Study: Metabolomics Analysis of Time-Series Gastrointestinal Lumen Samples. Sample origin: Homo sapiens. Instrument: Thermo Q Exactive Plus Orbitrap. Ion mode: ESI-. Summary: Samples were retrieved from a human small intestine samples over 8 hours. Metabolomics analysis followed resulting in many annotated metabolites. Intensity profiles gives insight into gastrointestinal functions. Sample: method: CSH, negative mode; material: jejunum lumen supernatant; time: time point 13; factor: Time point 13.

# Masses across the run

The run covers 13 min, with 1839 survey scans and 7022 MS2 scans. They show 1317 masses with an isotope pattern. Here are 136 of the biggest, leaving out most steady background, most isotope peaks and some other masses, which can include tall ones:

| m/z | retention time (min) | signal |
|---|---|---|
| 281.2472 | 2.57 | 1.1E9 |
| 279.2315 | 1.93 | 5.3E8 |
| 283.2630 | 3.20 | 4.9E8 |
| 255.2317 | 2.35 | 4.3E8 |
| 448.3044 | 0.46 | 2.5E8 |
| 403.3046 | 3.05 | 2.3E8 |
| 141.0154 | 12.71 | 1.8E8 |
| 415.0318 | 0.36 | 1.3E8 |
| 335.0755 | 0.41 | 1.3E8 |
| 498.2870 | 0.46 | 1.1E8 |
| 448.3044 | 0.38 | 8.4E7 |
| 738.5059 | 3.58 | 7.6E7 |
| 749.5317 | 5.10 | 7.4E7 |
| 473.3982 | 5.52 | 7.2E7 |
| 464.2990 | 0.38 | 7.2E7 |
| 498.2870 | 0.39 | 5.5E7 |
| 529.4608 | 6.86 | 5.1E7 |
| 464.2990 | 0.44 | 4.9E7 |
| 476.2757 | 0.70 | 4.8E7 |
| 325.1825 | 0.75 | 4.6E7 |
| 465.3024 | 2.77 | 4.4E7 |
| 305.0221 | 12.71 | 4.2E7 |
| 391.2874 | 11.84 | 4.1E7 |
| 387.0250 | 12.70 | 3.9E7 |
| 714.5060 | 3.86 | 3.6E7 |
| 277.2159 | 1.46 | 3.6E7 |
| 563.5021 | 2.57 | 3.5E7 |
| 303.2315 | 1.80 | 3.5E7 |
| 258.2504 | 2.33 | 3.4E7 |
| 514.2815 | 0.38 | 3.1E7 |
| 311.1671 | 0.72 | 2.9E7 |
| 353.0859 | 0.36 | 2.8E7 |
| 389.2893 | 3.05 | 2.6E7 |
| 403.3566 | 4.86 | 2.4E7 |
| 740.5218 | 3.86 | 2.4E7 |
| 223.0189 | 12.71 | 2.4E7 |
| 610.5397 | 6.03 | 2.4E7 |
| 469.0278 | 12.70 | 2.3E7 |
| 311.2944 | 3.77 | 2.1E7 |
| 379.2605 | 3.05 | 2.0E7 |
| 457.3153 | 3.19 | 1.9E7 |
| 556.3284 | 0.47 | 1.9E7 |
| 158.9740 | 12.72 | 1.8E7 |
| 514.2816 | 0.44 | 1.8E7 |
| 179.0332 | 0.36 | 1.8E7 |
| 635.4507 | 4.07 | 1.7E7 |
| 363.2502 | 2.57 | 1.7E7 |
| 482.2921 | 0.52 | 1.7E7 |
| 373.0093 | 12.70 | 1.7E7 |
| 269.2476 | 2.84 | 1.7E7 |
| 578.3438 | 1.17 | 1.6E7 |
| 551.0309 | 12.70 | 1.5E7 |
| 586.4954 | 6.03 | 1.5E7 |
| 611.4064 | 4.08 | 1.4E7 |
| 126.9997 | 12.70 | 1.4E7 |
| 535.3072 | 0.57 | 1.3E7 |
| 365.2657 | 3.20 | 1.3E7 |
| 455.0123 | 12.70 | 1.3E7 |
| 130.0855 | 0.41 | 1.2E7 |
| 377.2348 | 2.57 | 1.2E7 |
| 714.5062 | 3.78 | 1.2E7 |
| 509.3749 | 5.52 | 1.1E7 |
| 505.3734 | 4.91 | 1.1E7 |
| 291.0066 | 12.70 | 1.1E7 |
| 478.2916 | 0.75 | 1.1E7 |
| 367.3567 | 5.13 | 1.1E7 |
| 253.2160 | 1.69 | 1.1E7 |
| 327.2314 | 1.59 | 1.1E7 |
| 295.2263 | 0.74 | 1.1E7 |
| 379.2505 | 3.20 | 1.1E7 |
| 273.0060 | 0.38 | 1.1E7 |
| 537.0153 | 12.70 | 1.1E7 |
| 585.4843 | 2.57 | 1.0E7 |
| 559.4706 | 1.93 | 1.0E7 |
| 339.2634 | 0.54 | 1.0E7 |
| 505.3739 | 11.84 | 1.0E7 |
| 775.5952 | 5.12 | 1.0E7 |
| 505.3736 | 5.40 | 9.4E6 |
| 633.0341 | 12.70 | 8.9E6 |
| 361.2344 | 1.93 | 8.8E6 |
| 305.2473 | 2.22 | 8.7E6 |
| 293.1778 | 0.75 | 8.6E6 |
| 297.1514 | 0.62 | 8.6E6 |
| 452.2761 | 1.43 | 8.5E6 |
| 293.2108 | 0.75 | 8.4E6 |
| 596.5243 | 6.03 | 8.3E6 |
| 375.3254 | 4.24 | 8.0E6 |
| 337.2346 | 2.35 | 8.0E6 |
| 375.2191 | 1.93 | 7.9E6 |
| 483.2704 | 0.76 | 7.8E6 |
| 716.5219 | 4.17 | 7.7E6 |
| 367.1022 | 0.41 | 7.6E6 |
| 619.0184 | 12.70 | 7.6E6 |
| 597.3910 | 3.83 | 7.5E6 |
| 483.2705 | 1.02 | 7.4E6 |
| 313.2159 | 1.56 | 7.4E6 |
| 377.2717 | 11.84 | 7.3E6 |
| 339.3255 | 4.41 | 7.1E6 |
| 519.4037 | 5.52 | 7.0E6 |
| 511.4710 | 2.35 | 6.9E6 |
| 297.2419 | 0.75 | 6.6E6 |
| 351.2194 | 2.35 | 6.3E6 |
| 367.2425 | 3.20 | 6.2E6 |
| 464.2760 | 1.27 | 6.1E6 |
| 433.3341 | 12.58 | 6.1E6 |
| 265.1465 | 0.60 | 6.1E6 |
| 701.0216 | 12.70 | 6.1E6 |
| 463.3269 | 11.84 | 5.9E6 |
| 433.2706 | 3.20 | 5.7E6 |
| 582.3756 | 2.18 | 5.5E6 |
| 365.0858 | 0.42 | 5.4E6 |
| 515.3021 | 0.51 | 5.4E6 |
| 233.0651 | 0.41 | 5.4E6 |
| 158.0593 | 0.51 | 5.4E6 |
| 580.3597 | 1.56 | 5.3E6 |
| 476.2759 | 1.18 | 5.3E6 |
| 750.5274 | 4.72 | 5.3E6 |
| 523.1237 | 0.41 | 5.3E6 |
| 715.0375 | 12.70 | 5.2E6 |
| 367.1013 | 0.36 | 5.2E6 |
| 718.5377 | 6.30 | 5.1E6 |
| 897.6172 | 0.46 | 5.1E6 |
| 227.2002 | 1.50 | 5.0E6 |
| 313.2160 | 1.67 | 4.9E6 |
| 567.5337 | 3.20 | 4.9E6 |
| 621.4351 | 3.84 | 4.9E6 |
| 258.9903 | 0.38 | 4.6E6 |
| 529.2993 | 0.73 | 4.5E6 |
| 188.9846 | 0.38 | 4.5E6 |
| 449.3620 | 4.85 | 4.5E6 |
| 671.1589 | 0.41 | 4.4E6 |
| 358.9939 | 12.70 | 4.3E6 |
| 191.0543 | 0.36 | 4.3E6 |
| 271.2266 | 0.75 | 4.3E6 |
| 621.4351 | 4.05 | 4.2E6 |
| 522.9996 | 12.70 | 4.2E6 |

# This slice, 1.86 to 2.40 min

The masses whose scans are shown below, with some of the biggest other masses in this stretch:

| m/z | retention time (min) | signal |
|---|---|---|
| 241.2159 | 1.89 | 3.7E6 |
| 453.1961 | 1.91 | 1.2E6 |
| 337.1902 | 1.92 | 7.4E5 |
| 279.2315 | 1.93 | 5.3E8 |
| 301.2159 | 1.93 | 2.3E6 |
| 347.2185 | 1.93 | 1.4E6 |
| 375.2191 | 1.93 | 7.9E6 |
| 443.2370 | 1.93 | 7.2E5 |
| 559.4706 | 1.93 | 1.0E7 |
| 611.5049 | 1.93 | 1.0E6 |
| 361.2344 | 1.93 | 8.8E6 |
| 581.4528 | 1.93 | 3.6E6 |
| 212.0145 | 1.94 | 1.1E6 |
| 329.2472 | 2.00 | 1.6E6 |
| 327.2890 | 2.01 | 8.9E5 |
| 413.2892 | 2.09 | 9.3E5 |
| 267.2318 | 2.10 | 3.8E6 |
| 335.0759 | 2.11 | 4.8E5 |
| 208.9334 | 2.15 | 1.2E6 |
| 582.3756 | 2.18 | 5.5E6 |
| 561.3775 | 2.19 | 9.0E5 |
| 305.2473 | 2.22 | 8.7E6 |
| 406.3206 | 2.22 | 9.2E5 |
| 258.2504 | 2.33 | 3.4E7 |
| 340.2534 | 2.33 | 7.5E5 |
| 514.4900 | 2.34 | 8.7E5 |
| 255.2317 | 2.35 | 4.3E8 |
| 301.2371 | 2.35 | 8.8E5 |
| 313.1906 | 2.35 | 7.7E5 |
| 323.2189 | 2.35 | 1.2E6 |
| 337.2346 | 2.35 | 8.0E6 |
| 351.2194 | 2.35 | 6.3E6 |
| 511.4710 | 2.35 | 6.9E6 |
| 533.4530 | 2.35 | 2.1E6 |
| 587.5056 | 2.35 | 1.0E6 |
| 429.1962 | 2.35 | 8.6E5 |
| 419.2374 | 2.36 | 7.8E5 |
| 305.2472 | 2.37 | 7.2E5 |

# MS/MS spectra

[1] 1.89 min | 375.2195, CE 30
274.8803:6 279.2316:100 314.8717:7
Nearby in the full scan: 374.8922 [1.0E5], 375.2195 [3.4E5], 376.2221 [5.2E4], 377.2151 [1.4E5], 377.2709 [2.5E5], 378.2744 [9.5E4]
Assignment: Candidate ion formulas, none certain: C19H35O5S-, score 0.08.

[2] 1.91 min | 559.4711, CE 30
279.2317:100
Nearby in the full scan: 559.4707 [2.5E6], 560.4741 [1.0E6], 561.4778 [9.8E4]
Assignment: Ion formula C36H63O4-; adduct and structure open. Confidence 0.96.

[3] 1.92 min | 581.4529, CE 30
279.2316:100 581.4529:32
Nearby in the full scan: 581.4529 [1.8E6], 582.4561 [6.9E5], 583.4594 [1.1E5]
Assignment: Ion formula C36H62NaO4-; adduct and structure open. Another ion of the same compound would help confirm this. Confidence 0.94.

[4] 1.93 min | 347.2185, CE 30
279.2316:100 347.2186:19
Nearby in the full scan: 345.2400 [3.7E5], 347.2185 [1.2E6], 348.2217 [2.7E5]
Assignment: Best ion formula, uncertain: C19H32NaO4-. Another ion of the same compound would help confirm this. Confidence 0.74.

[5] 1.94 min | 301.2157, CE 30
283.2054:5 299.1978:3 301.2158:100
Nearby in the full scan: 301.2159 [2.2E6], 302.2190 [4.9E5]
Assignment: Neutral losses: H2O to 283.2054. Best ion formula, uncertain: C20H29O2-. This scan alone may not settle the call. Confidence 0.70.

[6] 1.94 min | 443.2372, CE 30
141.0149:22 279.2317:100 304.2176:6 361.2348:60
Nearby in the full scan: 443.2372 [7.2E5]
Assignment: Best ion formula, uncertain: C24H34F3O4-. Another ion of the same compound would help confirm this.

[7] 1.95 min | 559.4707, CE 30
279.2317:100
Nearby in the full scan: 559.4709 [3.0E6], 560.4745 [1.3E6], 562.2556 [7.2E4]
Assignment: Ion formula C36H63O4-; adduct and structure open. Confidence 0.95.

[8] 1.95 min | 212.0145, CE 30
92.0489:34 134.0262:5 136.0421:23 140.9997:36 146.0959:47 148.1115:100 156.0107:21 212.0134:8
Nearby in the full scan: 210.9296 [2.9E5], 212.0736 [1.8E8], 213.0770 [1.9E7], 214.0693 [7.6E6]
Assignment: Unknown. The spectrum may be mixed.

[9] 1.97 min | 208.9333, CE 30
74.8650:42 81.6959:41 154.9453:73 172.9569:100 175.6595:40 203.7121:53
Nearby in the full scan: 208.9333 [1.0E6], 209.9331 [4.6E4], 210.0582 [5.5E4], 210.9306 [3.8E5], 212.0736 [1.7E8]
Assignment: Neutral losses: HCl to 172.9569. Best ion formula, uncertain: C7H4Cl3O-. This scan alone may not settle the call.

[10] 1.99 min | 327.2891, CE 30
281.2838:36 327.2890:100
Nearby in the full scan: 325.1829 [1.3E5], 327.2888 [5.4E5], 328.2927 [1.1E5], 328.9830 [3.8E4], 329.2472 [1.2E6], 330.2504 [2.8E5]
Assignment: Ion formula C20H39O3-; adduct and structure open. Confidence 0.99.

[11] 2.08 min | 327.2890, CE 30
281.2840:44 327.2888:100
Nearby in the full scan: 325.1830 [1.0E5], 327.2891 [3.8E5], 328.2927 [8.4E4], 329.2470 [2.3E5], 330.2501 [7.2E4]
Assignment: Ion formula C20H39O3-; adduct and structure open. Confidence 1.00.

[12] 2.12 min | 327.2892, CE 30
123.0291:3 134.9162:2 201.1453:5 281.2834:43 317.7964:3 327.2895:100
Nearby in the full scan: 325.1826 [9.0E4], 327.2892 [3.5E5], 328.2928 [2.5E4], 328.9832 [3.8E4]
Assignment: Ion formula C20H39O3-; adduct and structure open. Confidence 0.99.

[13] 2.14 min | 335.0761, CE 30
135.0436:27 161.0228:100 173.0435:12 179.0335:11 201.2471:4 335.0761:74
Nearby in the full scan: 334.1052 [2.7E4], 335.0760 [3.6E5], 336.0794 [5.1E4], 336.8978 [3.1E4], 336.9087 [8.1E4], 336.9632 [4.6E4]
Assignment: C16H15O8-; most likely C16H16O8 as [M-H]-. No structure assigned. Confidence 0.87.
Candidates for C16H16O8 [M-H]-, with the chance of each: 3-Caffeoylquinic acid lactone, O=C(C=Cc1ccc(O)c(O)c1)OC1CC2(O)CC(OC2=O)C1O: 0.10; 4-Caffeoyl-1,5-quinide, O=C(C=Cc1ccc(O)c(O)c1)OC1C(O)CC2(O)CC1OC2=O: 0.09; 4-o-caffeoylshikimic acid, O=C(C=Cc1ccc(O)c(O)c1)OC1C(O)C=C(C(=O)O)CC1O: 0.04; Dactylifric acid, O=C(C=Cc1ccc(O)c(O)c1)OC1C=C(C(=O)O)CC(O)C1O: 0.04; O=C(C=Cc1ccc(O)c(O)c1)OC1CC2(O)CC(O)C1OC2=O: 0.03; none of these: 0.70

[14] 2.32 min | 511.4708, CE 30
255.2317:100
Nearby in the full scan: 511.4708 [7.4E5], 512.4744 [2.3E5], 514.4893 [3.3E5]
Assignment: Ion formula C32H63O4-; adduct and structure open. Confidence 0.96.

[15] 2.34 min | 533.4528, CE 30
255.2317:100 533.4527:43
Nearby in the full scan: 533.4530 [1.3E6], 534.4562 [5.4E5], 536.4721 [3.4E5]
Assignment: Ion formula C32H62NaO4-; adduct and structure open. Another ion of the same compound would help confirm this. Confidence 0.94.

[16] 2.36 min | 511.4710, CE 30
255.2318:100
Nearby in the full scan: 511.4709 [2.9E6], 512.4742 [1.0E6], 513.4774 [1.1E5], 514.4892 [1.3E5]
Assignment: Ion formula C32H63O4-; adduct and structure open. Confidence 0.96.

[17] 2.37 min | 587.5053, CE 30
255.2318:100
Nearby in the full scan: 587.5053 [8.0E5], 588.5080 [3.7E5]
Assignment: Candidate ion formulas, none certain: C38H67O4-, score 0.22.

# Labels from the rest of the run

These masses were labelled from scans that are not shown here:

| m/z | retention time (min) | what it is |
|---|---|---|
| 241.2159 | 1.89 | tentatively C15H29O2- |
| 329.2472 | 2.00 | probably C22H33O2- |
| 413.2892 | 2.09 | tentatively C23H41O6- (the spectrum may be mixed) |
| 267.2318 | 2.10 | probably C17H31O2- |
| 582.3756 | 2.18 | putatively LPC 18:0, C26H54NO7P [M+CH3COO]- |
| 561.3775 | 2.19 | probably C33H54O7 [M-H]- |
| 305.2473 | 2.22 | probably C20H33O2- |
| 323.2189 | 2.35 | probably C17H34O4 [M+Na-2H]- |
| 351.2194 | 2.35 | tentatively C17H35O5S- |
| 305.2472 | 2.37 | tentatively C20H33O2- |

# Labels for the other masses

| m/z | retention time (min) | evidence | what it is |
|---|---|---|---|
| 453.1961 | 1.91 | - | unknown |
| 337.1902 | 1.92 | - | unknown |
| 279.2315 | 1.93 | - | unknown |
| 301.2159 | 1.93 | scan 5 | tentatively C20H29O2- |
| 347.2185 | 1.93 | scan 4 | tentatively C19H32NaO4- |
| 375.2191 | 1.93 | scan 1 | unknown |
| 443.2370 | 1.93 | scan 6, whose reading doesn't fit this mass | unknown |
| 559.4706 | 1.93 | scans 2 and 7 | C36H63O4- |
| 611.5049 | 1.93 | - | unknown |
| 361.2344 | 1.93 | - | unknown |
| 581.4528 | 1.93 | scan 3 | probably C36H62NaO4- |
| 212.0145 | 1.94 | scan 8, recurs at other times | unknown (perhaps background, or a peak's tail) |
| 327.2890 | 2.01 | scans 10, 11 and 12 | C20H39O3- |
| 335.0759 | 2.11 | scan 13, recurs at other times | probably C16H16O8 [M-H]- (perhaps background, or a peak's tail) |
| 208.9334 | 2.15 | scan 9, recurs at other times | tentatively C7H4Cl3O- (perhaps background, or a peak's tail) |
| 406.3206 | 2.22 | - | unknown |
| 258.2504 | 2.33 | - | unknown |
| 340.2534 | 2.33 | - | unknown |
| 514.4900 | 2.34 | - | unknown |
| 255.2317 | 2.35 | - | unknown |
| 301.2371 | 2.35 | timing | probably [M-H]- of the molecule that gives 323.2189 (C17H34O4) |
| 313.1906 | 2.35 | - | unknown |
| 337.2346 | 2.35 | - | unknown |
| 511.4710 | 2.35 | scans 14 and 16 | C32H63O4- |
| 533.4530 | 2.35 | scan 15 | probably C32H62NaO4- |
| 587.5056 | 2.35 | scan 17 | unknown |
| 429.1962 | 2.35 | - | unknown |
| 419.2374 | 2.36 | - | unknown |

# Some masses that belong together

- At 2.35 min, 2 masses probably come from one molecule, C17H34O4: 323.2189 [M+Na-2H]- and 301.2371 [M-H]-.